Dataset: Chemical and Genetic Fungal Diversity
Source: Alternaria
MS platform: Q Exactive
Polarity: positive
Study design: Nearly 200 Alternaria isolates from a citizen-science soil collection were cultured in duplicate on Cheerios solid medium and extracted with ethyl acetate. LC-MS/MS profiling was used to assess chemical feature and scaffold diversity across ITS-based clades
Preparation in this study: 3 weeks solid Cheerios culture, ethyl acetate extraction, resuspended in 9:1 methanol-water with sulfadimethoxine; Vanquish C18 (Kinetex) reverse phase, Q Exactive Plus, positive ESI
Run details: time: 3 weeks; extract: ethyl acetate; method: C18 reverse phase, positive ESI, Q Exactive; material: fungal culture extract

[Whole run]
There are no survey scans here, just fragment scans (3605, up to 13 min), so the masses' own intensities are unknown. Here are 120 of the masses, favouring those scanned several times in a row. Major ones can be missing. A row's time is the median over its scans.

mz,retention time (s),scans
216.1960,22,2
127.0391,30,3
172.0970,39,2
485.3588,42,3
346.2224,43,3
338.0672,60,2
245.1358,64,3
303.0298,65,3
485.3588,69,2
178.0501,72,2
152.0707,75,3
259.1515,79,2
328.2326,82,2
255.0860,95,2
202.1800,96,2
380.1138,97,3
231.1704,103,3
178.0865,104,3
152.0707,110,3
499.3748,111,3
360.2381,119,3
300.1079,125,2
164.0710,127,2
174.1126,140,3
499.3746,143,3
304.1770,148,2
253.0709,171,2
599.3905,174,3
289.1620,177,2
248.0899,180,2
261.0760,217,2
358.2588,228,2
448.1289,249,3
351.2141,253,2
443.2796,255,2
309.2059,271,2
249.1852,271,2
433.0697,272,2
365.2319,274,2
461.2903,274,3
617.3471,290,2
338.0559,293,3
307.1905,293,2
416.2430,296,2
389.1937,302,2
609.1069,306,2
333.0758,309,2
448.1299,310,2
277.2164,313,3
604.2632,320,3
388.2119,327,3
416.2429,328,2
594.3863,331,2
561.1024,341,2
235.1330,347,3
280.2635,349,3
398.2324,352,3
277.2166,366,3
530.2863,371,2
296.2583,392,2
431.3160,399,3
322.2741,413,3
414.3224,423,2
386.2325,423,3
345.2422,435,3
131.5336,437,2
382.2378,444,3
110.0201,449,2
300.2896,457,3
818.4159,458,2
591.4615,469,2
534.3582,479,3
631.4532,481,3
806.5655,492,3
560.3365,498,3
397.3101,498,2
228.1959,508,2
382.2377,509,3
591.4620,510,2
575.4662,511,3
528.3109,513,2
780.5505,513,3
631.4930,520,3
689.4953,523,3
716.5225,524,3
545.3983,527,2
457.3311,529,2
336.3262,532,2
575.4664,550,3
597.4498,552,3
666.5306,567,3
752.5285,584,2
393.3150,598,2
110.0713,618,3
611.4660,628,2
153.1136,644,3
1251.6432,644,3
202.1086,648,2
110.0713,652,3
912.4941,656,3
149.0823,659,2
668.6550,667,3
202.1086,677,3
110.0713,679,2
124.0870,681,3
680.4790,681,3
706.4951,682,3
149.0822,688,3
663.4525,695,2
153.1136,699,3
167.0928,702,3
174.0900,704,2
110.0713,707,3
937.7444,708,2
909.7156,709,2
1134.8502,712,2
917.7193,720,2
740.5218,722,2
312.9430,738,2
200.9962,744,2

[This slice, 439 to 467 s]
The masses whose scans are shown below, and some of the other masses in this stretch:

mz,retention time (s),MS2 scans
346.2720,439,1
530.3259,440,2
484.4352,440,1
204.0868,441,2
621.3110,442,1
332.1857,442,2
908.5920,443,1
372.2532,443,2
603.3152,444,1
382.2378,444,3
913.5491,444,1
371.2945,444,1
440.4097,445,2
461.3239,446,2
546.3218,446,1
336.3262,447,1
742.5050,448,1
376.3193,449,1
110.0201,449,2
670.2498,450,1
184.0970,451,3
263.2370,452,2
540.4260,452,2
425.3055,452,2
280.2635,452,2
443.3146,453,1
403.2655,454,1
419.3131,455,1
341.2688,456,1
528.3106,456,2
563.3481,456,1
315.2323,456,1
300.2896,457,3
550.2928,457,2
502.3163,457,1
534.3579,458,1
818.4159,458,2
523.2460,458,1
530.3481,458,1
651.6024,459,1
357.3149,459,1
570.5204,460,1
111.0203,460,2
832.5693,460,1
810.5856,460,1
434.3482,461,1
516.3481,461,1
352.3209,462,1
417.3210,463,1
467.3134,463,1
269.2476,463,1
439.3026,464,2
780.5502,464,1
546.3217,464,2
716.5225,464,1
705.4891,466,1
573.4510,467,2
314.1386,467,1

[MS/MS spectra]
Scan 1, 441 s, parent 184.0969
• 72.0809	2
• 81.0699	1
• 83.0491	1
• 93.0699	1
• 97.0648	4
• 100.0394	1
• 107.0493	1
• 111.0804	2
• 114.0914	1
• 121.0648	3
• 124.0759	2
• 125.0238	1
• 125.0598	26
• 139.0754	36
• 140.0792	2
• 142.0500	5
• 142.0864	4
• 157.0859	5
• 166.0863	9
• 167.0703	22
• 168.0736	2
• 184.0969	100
Ion C9H14NO3+, likely [M+H]+ of C9H13NO3; structure open. Estimated probability 0.93.
Chance of each structure for C9H13NO3 [M+H]+: 3-Aipta, CC(=O)C1=C(O)C(C(C)C)NC1=O 15% | not listed 85%
Peak formulas, by exact mass: 72.0809 C4H10N+ | 83.0491 C5H7O+ | 97.0648 C6H9O+ (loss of C3H5NO2) | 111.0804 C7H11O+ (loss of C2H3NO2) | 121.0648 C8H9O+ (loss of CH5NO2) | 124.0759 C7H10NO+ (loss of C2H4O2) | 125.0598 C7H9O2+ (loss of C2H5NO) | 139.0754 C8H11O2+ (loss of CH3NO) | 142.0500 C6H8NO3+ (loss of C3H6) | 142.0864 C7H12NO2+ (loss of C2H2O) | 157.0859 C8H13O3+ (loss of HCN) | 166.0863 C9H12NO2+ (loss of H2O) | 167.0703 C9H11O3+ (loss of NH3) | 184.0969 C9H14NO3+ (precursor)

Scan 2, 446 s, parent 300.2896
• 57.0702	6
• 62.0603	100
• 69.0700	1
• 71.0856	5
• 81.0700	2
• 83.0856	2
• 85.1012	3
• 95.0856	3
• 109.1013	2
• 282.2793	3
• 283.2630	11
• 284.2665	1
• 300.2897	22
Neutral formula C18H37NO2 ([M+H]+); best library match Palmitoylethanolamide, SMILES CCCCCCCCCCCCCCCC(=O)NCCO. Chain isomers are possible. Class: Carboximidic acids and derivatives.
Peak formulas, by exact mass: 57.0702 C4H9+ | 62.0603 C2H8NO+ | 69.0700 C5H9+ | 71.0856 C5H11+ | 81.0700 C6H9+ | 83.0856 C6H11+ | 85.1012 C6H13+ | 95.0856 C7H11+ | 109.1013 C8H13+ | 282.2793 C18H36NO+ (loss of H2O) | 283.2630 C18H35O2+ (loss of NH3) | 300.2897 C18H38NO2+ (precursor)

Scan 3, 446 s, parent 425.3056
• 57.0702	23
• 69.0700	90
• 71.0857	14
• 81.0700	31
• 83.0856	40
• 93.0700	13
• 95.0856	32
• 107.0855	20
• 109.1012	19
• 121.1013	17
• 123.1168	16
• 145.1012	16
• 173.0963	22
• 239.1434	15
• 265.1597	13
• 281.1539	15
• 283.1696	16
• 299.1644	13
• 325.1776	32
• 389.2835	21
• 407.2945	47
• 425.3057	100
The ion is C28H41O3+. Estimated probability 1.00. Likely class: Steroids and steroid derivatives.
Peak formulas, by exact mass: 57.0702 C4H9+ | 69.0700 C5H9+ | 71.0857 C5H11+ | 81.0700 C6H9+ | 83.0856 C6H11+ | 93.0700 C7H9+ | 95.0856 C7H11+ | 107.0855 C8H11+ | 109.1012 C8H13+ | 123.1168 C9H15+ | 145.1012 C11H13+ | 173.0963 C12H13O+ | 239.1434 C17H19O+ | 265.1597 C19H21O+ | 281.1539 C19H21O2+ | 283.1696 C19H23O2+ | 299.1644 C19H23O3+ | 389.2835 C28H37O+ (loss of 2 H2O) | 407.2945 C28H39O2+ (loss of H2O) | 425.3057 C28H41O3+ (precursor)

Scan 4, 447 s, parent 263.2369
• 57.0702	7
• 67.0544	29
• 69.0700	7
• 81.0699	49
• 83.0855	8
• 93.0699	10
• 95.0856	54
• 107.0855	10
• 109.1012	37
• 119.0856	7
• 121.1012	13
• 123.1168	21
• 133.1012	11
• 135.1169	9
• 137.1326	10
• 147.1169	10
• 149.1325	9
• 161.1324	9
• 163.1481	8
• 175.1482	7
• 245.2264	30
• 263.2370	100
The ion is C18H31O+. Estimated probability 1.00. Likely class: Fatty Acyls.
Peak formulas, by exact mass: 57.0702 C4H9+ | 67.0544 C5H7+ | 69.0700 C5H9+ | 81.0699 C6H9+ | 83.0855 C6H11+ | 93.0699 C7H9+ | 95.0856 C7H11+ | 107.0855 C8H11+ | 109.1012 C8H13+ | 119.0856 C9H11+ | 123.1168 C9H15+ | 133.1012 C10H13+ | 135.1169 C10H15+ | 137.1326 C10H17+ | 147.1169 C11H15+ | 149.1325 C11H17+ | 161.1324 C12H17+ | 163.1481 C12H19+ | 175.1482 C13H19+ (loss of C5H12O) | 245.2264 C18H29+ (loss of H2O) | 263.2370 C18H31O+ (precursor)

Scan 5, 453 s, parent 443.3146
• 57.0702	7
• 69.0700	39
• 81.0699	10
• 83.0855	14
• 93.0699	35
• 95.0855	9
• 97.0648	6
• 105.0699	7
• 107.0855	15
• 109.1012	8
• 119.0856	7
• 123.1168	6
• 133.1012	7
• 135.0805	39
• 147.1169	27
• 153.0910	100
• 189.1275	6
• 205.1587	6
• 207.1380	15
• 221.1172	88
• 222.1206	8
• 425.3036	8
Ion C28H43O4+, likely [M+H]+ of C28H42O4; structure open. Estimated probability 0.73.
Peak formulas, by exact mass: 57.0702 C4H9+ | 69.0700 C5H9+ | 81.0699 C6H9+ | 83.0855 C6H11+ | 93.0699 C7H9+ | 95.0855 C7H11+ | 97.0648 C6H9O+ | 105.0699 C8H9+ | 107.0855 C8H11+ | 109.1012 C8H13+ | 119.0856 C9H11+ | 123.1168 C9H15+ | 133.1012 C10H13+ | 135.0805 C9H11O+ | 147.1169 C11H15+ | 153.0910 C9H13O2+ | 189.1275 C13H17O+ | 205.1587 C14H21O+ | 207.1380 C13H19O2+ | 221.1172 C13H17O3+

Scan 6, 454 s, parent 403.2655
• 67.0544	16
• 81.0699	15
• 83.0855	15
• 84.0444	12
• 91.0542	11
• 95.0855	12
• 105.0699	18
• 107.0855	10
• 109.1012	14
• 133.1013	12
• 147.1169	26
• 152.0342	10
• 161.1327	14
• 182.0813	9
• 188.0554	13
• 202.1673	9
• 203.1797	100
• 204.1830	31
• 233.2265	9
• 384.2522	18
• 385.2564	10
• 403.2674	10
By mass alone: 161.1327 C12H17+, 147.1169 C11H15+, 133.1013 C10H13+, 109.1012 C8H13+, 107.0855 C8H11+, 105.0699 C8H9+, 95.0855 C7H11+, 91.0542 C7H7+, 84.0444 C4H6NO+, 83.0855 C6H11+, 81.0699 C6H9+, 67.0544 C5H7+.

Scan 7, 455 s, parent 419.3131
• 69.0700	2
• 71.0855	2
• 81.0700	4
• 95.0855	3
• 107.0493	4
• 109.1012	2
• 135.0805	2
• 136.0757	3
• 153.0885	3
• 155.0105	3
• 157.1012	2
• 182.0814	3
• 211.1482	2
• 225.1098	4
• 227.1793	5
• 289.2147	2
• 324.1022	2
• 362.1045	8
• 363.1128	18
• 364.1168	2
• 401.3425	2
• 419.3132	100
By mass alone: 157.1012 C12H13+, 136.0757 C8H10NO+, 135.0805 C9H11O+, 109.1012 C8H13+, 107.0493 C7H7O+, 95.0855 C7H11+, 81.0700 C6H9+, 71.0855 C5H11+, 69.0700 C5H9+. Possible markers: 136.0757 (tyrosine immonium).

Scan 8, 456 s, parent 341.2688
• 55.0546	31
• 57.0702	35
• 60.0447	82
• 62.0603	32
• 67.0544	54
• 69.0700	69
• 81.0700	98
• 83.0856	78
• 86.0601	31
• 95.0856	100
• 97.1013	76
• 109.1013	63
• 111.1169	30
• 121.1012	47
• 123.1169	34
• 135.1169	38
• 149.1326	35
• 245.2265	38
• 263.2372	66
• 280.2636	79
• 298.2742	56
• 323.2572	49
Ion C20H37O4+, likely [M+H]+ of C20H36O4; structure open. Estimated probability 0.70.
Peak formulas, by exact mass: 55.0546 C4H7+ | 57.0702 C4H9+ | 67.0544 C5H7+ | 69.0700 C5H9+ | 81.0700 C6H9+ | 83.0856 C6H11+ | 95.0856 C7H11+ | 97.1013 C7H13+ | 109.1013 C8H13+ | 111.1169 C8H15+ | 123.1169 C9H15+ | 135.1169 C10H15+ | 149.1326 C11H17+ | 245.2265 C18H29+ | 263.2372 C18H31O+ (loss of C2H6O3) | 323.2572 C20H35O3+ (loss of H2O)

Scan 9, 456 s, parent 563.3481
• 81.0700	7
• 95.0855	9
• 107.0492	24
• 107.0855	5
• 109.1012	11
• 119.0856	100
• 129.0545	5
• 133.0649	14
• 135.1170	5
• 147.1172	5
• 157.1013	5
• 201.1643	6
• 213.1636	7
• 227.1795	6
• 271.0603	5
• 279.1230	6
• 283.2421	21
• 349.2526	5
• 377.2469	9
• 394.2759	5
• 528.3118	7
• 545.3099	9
Ion C34H47N2O5+, likely [M+NH4]+ of C34H43NO5; structure open. Estimated probability 0.78.
Peak formulas, by exact mass: 81.0700 C6H9+ | 95.0855 C7H11+ | 107.0492 C7H7O+ | 107.0855 C8H11+ | 109.1012 C8H13+ | 119.0856 C9H11+ | 129.0545 C6H9O3+ | 133.0649 C9H9O+ | 135.1170 C10H15+ | 147.1172 C11H15+ | 157.1013 C12H13+ | 201.1643 C15H21+ | 213.1636 C16H21+ | 227.1795 C17H23+ | 271.0603 C15H11O5+ | 279.1230 C15H19O5+ | 283.2421 C21H31+ | 349.2526 C25H33O+ | 377.2469 C26H33O2+ | 528.3118 C34H42NO4+ (loss of H2O + NH3)

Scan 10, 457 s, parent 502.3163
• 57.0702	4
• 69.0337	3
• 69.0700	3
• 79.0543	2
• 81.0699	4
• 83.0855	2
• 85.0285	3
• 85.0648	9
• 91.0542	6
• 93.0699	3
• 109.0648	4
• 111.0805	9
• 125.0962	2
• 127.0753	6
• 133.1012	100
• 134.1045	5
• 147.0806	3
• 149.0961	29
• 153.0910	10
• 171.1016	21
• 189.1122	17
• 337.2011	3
[M+NH4]+ of C29H40O6; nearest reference CCCc1ccc(C2OC(C(O)CO)C3OC(c4ccc(CCC)cc4)OC(CCC)C3O2)cc1, or a close isomer. Compound class: Benzenoids > Benzene and substituted derivatives.
Peak formulas, by exact mass: 79.0543 C6H7+ | 85.0648 C5H9O+ | 91.0542 C7H7+ | 109.0648 C7H9O+ | 133.1012 C10H13+ | 147.0806 C10H11O+ | 149.0961 C10H13O+ | 153.0910 C9H13O2+ | 171.1016 C9H15O3+ | 189.1122 C9H17O4+

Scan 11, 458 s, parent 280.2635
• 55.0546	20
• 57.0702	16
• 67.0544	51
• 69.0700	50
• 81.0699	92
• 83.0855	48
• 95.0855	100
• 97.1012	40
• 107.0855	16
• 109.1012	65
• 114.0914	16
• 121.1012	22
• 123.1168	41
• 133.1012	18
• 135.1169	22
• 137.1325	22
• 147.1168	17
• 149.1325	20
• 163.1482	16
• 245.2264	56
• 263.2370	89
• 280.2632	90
A weak lead: FA 18:2 amide, C18H33NO, [M+H]+. Estimated probability 0.66.
Peak formulas, by exact mass: 55.0546 C4H7+ | 57.0702 C4H9+ | 67.0544 C5H7+ | 69.0700 C5H9+ | 81.0699 C6H9+ | 83.0855 C6H11+ | 95.0855 C7H11+ | 97.1012 C7H13+ | 107.0855 C8H11+ | 109.1012 C8H13+ | 114.0914 C6H12NO+ | 123.1168 C9H15+ | 133.1012 C10H13+ | 135.1169 C10H15+ | 137.1325 C10H17+ | 147.1168 C11H15+ | 149.1325 C11H17+ | 163.1482 C12H19+ | 245.2264 C18H29+ (loss of H2O + NH3) | 263.2370 C18H31O+ (loss of NH3) | 280.2632 C18H34NO+ (precursor)

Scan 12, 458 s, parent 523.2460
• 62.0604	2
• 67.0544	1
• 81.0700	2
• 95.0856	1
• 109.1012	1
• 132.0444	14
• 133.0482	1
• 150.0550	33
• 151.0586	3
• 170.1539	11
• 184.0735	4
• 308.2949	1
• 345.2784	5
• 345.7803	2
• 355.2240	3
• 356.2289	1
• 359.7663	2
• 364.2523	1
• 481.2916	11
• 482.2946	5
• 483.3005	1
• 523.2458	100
Appears at about the same time as scan 10, and together they fit one molecule, C29H40O6, as [M+NH4]+ there and [M+K]+ here. That would make the ion C29H40KO6+.

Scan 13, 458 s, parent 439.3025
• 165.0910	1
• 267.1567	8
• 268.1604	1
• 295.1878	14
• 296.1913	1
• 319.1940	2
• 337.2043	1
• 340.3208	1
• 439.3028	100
Ion C23H44NaO6+, likely [M+Na]+ of C23H44O6; structure open. A better scan would help confirm this. Estimated probability 0.92.
Chance of each structure for C23H44O6 [M+Na]+: [2,2-bis(hydroxymethyl)-3-octanoyloxypropyl] decanoate, CCCCCCCCCC(=O)OCC(CO)(CO)COC(=O)CCCCCCC 19% | not listed 81%
Peak formulas, by exact mass: 165.0910 C10H13O2+ | 267.1567 C13H24NaO4+ | 295.1878 C15H28NaO4+ | 439.3028 C23H44NaO6+ (precursor)

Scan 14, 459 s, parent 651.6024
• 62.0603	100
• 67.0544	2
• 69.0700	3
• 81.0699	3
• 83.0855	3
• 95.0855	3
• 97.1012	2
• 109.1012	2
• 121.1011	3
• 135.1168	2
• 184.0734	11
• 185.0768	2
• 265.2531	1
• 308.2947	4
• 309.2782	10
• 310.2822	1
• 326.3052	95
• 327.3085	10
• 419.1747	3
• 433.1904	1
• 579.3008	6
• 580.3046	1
The ion is C40H79N2O4+. Estimated probability 1.00. Likely class: Organonitrogen compounds.
Peak formulas, by exact mass: 62.0603 C2H8NO+ | 309.2782 C20H37O2+ | 326.3052 C20H40NO2+

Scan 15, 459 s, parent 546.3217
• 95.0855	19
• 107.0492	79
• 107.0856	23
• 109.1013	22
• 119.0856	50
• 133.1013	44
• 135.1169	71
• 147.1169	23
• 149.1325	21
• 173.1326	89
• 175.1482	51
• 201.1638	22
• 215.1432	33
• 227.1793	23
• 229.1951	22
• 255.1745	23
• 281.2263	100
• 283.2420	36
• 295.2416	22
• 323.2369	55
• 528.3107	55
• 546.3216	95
The ion is C34H44NO5+. Estimated probability 0.93.
Peak formulas, by exact mass: 95.0855 C7H11+ | 107.0492 C7H7O+ | 107.0856 C8H11+ | 109.1013 C8H13+ | 119.0856 C9H11+ | 133.1013 C10H13+ | 135.1169 C10H15+ | 147.1169 C11H15+ | 149.1325 C11H17+ | 173.1326 C13H17+ | 175.1482 C13H19+ | 201.1638 C15H21+ | 215.1432 C15H19O+ | 227.1793 C17H23+ | 229.1951 C17H25+ | 255.1745 C18H23O+ | 281.2263 C21H29+ | 283.2420 C21H31+ | 295.2416 C22H31+ | 323.2369 C23H31O+ | 528.3107 C34H42NO4+ (loss of H2O) | 546.3216 C34H44NO5+ (precursor)

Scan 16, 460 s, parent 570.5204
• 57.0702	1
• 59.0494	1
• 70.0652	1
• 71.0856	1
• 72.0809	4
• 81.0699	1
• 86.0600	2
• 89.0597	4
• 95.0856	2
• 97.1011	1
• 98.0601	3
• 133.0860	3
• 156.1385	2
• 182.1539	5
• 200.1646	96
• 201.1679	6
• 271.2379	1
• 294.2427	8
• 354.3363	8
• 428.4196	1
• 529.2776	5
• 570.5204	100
Ion formula probably C33H68N3O4+. Another ion of the same compound would help confirm this. Estimated probability 0.63.
Peak formulas, by exact mass: 182.1539 C11H20NO+ | 200.1646 C11H22NO2+ | 294.2427 C18H32NO2+ | 354.3363 C22H44NO2+ | 570.5204 C33H68N3O4+ (precursor)

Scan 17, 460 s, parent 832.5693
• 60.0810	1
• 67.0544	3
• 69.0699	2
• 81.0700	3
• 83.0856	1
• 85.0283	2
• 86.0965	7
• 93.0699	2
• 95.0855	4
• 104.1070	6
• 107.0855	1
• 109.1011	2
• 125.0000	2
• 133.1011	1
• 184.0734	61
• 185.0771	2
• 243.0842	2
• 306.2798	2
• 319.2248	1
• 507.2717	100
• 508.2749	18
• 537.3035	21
By mass alone: 104.1070 C5H14NO+, 86.0965 C5H12N+.

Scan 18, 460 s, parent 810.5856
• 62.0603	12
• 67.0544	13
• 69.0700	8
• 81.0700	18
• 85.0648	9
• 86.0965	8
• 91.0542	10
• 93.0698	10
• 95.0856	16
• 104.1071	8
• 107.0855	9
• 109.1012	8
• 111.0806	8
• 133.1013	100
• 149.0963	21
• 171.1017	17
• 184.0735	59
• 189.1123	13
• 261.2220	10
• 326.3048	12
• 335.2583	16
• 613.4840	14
By mass alone: 171.1017 C9H15O3+, 149.0963 C10H13O+, 133.1013 C10H13+, 111.0806 C7H11O+, 109.1012 C8H13+, 107.0855 C8H11+, 104.1071 C5H14NO+, 95.0856 C7H11+, 93.0698 C7H9+, 91.0542 C7H7+, 86.0965 C5H12N+, 85.0648 C5H9O+, 81.0700 C6H9+, 69.0700 C5H9+, 67.0544 C5H7+, 62.0603 C2H8NO+.

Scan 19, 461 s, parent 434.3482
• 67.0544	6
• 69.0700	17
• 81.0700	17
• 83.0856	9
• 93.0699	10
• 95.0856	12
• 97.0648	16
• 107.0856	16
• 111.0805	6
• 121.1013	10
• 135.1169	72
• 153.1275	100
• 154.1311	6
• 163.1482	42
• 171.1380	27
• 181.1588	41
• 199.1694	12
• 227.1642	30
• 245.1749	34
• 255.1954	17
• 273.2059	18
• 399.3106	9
Comes out with scan 13, and together they fit one molecule, C23H44O6, as [M+Na]+ there and [M+NH4]+ here. That would make the ion C23H48NO6+.
Peak formulas, by exact mass: 67.0544 C5H7+ | 69.0700 C5H9+ | 81.0700 C6H9+ | 83.0856 C6H11+ | 93.0699 C7H9+ | 95.0856 C7H11+ | 97.0648 C6H9O+ | 107.0856 C8H11+ | 111.0805 C7H11O+ | 135.1169 C10H15+ | 153.1275 C10H17O+ | 163.1482 C12H19+ | 171.1380 C10H19O2+ | 181.1588 C12H21O+ | 199.1694 C12H23O2+ | 227.1642 C13H23O3+ | 245.1749 C13H25O4+ | 273.2059 C15H29O4+ | 399.3106 C23H43O5+ (loss of H2O + NH3)

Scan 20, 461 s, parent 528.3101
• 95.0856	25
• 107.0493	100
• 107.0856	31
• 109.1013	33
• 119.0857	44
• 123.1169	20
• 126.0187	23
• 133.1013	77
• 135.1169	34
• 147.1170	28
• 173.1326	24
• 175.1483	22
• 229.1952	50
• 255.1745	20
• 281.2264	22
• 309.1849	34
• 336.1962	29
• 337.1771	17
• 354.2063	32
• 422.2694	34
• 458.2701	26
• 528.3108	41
Elutes with scan 9, and the two masses fit one molecule, C34H43NO5, as [M+NH4]+ there and [M+H-H2O]+ here. That would make the ion C34H42NO4+.
Chance of each structure for C34H41NO4 [M+H]+: C=CC(C)=CC1(C)C=C(C)C2C3CC(C)CC(C)C3C3Oc4ccc(cc4)CC4C(=O)NC(=O)C4C(=O)C1C32 14% | C=CC(C)=CC1(C)C=C(C)C2C3CC(C)CC(C)C3C3Oc4ccc(cc4)CC4(O)C=C(C(=O)N4)C(=O)C1C32 10% | Phomapyrrolidone B, CC1=CC2(C)C(=C(C)C3C4CC(C)CC(C)C4C4Oc5ccc(cc5)CC5C(O)=NC(=O)C5C(=O)C2C43)C1C 8% | CC1=CC2(C)C(=C(C)C3C4CC(C)CC(C)C4C4Oc5ccc(cc5)CC5(O)C=C(C(=O)C2C43)C(O)=N5)C1C 3% | not listed 65%
Peak formulas, by exact mass: 95.0856 C7H11+ | 107.0493 C7H7O+ | 107.0856 C8H11+ | 109.1013 C8H13+ | 119.0857 C9H11+ | 123.1169 C9H15+ | 126.0187 C5H4NO3+ | 133.1013 C10H13+ | 135.1169 C10H15+ | 147.1170 C11H15+ | 173.1326 C13H17+ | 175.1483 C13H19+ | 229.1952 C17H25+ | 255.1745 C18H23O+ | 281.2264 C21H29+ | 309.1849 C21H25O2+ | 336.1962 C22H26NO2+ | 354.2063 C22H28NO3+ | 422.2694 C27H36NO3+ | 458.2701 C30H36NO3+ (loss of C4H6O) | 528.3108 C34H42NO4+ (precursor)

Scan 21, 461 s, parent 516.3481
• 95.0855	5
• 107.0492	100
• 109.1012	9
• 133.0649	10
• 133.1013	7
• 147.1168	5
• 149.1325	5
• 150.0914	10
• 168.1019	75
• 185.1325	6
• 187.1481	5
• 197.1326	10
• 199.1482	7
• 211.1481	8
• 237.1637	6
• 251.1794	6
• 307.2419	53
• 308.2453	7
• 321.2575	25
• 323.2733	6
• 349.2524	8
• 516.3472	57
Tentative formulas, best first: C34H46NO3+, score 0.76. If C34H46NO3+: assigned ions: 349.2524 C25H33O+, 323.2733 C24H35+, 321.2575 C24H33+, 307.2419 C23H31+, 251.1794 C19H23+, 237.1637 C18H21+, 211.1481 C16H19+, 199.1482 C15H19+, 197.1326 C15H17+, 187.1481 C14H19+, 185.1325 C14H17+, 168.1019 C9H14NO2+, 150.0914 C9H12NO+, 149.1325 C11H17+, 147.1168 C11H15+, 133.1013 C10H13+, 133.0649 C9H9O+, 109.1012 C8H13+, 107.0492 C7H7O+, 95.0855 C7H11+.

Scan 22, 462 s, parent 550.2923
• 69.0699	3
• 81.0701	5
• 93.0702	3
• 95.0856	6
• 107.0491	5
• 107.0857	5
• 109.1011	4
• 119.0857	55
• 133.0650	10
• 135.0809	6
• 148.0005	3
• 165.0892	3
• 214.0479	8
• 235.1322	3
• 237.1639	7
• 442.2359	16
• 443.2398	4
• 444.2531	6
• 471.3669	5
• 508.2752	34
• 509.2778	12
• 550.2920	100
Ion formula probably C34H41NNaO4+. Another ion of the same compound would help confirm this. Estimated probability 0.75.
Peak formulas, by exact mass: 69.0699 C5H9+ | 81.0701 C6H9+ | 93.0702 C7H9+ | 95.0856 C7H11+ | 107.0491 C7H7O+ | 107.0857 C8H11+ | 109.1011 C8H13+ | 119.0857 C9H11+ | 133.0650 C9H9O+ | 135.0809 C9H11O+ | 148.0005 C5H3NNaO3+ | 165.0892 C8H14NaO2+ | 214.0479 C10H9NNaO3+ | 235.1322 C14H19O3+ | 237.1639 C18H21+ | 442.2359 C27H33NNaO3+ | 444.2531 C29H34NO3+ | 550.2920 C34H41NNaO4+ (precursor)

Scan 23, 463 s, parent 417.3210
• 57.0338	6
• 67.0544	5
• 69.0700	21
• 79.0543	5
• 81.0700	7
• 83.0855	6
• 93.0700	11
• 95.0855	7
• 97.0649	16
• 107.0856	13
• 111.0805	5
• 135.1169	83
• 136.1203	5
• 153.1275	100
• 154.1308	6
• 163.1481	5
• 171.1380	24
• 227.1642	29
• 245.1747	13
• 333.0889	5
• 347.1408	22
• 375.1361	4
Elutes with scan 13, and the two masses fit one molecule, C23H44O6, as [M+Na]+ there and [M+H]+ here. The ion is then C23H45O6+.
Chance of each structure for C23H44O6 [M+H]+: bis(6-hydroxyhexyl) undecanedioate, O=C(CCCCCCCCCC(=O)OCCCCCCO)OCCCCCCO 21% | bis(2-butoxyethyl) undecanedioate, CCCCOCCOC(=O)CCCCCCCCCC(=O)OCCOCCCC 11% | CCCCCCC(O)CC=CCCCCCCCC(=O)OCC(CO)(CO)CO 7% | not listed 61%
Peak formulas, by exact mass: 57.0338 C3H5O+ | 67.0544 C5H7+ | 69.0700 C5H9+ | 79.0543 C6H7+ | 81.0700 C6H9+ | 83.0855 C6H11+ | 93.0700 C7H9+ | 95.0855 C7H11+ | 97.0649 C6H9O+ | 107.0856 C8H11+ | 111.0805 C7H11O+ | 135.1169 C10H15+ | 153.1275 C10H17O+ | 163.1481 C12H19+ | 171.1380 C10H19O2+ | 227.1642 C13H23O3+ | 245.1747 C13H25O4+

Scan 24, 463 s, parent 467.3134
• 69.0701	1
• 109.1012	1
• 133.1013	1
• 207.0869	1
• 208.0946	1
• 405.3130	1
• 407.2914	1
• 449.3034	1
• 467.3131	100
Ion C28H44NaO4+, likely [M+Na]+ of C28H44O4; structure open. A better scan would help confirm this. Estimated probability 0.75.
Peak formulas, by exact mass: 69.0701 C5H9+ | 109.1012 C8H13+ | 133.1013 C10H13+ | 405.3130 C27H42NaO+ (loss of CH2O3) | 407.2914 C26H40NaO2+ (loss of C2H4O2) | 449.3034 C28H42NaO3+ (loss of H2O) | 467.3131 C28H44NaO4+ (precursor)

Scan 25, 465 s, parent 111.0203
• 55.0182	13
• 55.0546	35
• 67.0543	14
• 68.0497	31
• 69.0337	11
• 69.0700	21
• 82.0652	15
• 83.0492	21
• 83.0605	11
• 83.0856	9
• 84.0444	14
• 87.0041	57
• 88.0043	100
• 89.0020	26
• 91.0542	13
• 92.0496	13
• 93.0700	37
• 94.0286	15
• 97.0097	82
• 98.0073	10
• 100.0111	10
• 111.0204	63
By mass alone: 55.0182 C3H3O+.

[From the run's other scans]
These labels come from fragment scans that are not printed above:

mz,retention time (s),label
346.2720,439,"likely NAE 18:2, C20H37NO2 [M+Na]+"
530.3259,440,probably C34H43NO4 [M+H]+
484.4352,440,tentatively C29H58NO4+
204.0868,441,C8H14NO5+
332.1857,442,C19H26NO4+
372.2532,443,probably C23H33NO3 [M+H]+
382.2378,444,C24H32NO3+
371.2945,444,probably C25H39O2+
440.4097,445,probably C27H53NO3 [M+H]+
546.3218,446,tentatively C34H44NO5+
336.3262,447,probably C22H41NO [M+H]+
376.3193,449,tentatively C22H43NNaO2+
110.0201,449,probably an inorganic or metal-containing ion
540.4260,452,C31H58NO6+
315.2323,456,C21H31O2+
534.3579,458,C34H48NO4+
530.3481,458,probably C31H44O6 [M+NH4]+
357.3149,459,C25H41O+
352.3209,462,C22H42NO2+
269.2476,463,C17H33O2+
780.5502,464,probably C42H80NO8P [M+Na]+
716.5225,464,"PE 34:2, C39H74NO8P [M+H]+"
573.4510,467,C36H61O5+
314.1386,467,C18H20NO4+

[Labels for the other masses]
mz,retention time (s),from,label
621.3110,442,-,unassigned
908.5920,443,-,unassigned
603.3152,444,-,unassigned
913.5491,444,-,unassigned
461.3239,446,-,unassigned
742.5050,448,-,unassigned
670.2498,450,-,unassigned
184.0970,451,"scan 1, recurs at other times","probably C9H13NO3 [M+H]+ (perhaps background, or a peak's tail)"
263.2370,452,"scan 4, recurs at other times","C18H31O+ (perhaps background, or a peak's tail)"
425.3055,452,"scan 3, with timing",probably [M+H-H2O]+ of the molecule that gives 443.3146 (C28H42O4)
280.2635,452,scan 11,"tentatively FA 18:2 amide, C18H33NO [M+H]+"
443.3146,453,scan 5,probably C28H42O4 [M+H]+
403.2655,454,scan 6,unassigned
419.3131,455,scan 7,unassigned
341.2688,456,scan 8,probably C20H36O4 [M+H]+
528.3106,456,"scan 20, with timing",probably [M+H-H2O]+ of the molecule that gives 563.3481 (C34H43NO5)
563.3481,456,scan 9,probably C34H43NO5 [M+NH4]+
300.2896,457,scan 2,"putatively Palmitoylethanolamide or an isomer, C18H37NO2 [M+H]+"
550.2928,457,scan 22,tentatively C34H41NNaO4+
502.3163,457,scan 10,"tentatively CCCc1ccc(C2OC(C(O)CO)C3OC(c4ccc(CCC)cc4)OC(CCC)C3O2)cc1 or an isomer, C29H40O6 [M+NH4]+"
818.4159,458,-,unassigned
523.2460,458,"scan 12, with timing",probably [M+K]+ of the molecule that gives 502.3163 (C29H40O6)
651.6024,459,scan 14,C40H79N2O4+
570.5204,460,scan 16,tentatively C33H68N3O4+
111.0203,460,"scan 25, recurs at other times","unassigned (perhaps background, or a peak's tail)"
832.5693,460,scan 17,unassigned
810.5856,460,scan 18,unassigned
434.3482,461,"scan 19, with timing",probably [M+NH4]+ of the molecule that gives 417.3210 (C23H44O6)
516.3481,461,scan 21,unassigned
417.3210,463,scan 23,probably C23H44O6 [M+H]+
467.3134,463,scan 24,probably C28H44O4 [M+Na]+
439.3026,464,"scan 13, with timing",probably [M+Na]+ of the molecule that gives 417.3210 (C23H44O6)
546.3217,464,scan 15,C34H44NO5+
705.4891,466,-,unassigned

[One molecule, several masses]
- At 453 s, 2 masses probably come from one molecule, C28H42O4: 443.3146 [M+H]+ and 425.3055 [M+H-H2O]+.
- At 456 s, 2 masses probably come from one molecule, C34H43NO5: 563.3481 [M+NH4]+ and 528.3106 [M+H-H2O]+.
- At 457 s, 2 masses probably come from one molecule, tentatively CCCc1ccc(C2OC(C(O)CO)C3OC(c4ccc(CCC)cc4)OC(CCC)C3O2)cc1 or an isomer (C29H40O6): 502.3163 [M+NH4]+ and 523.2460 [M+K]+.
- At 463 s, 3 masses probably come from one molecule, C23H44O6: 417.3210 [M+H]+, 439.3026 [M+Na]+ and 434.3482 [M+NH4]+.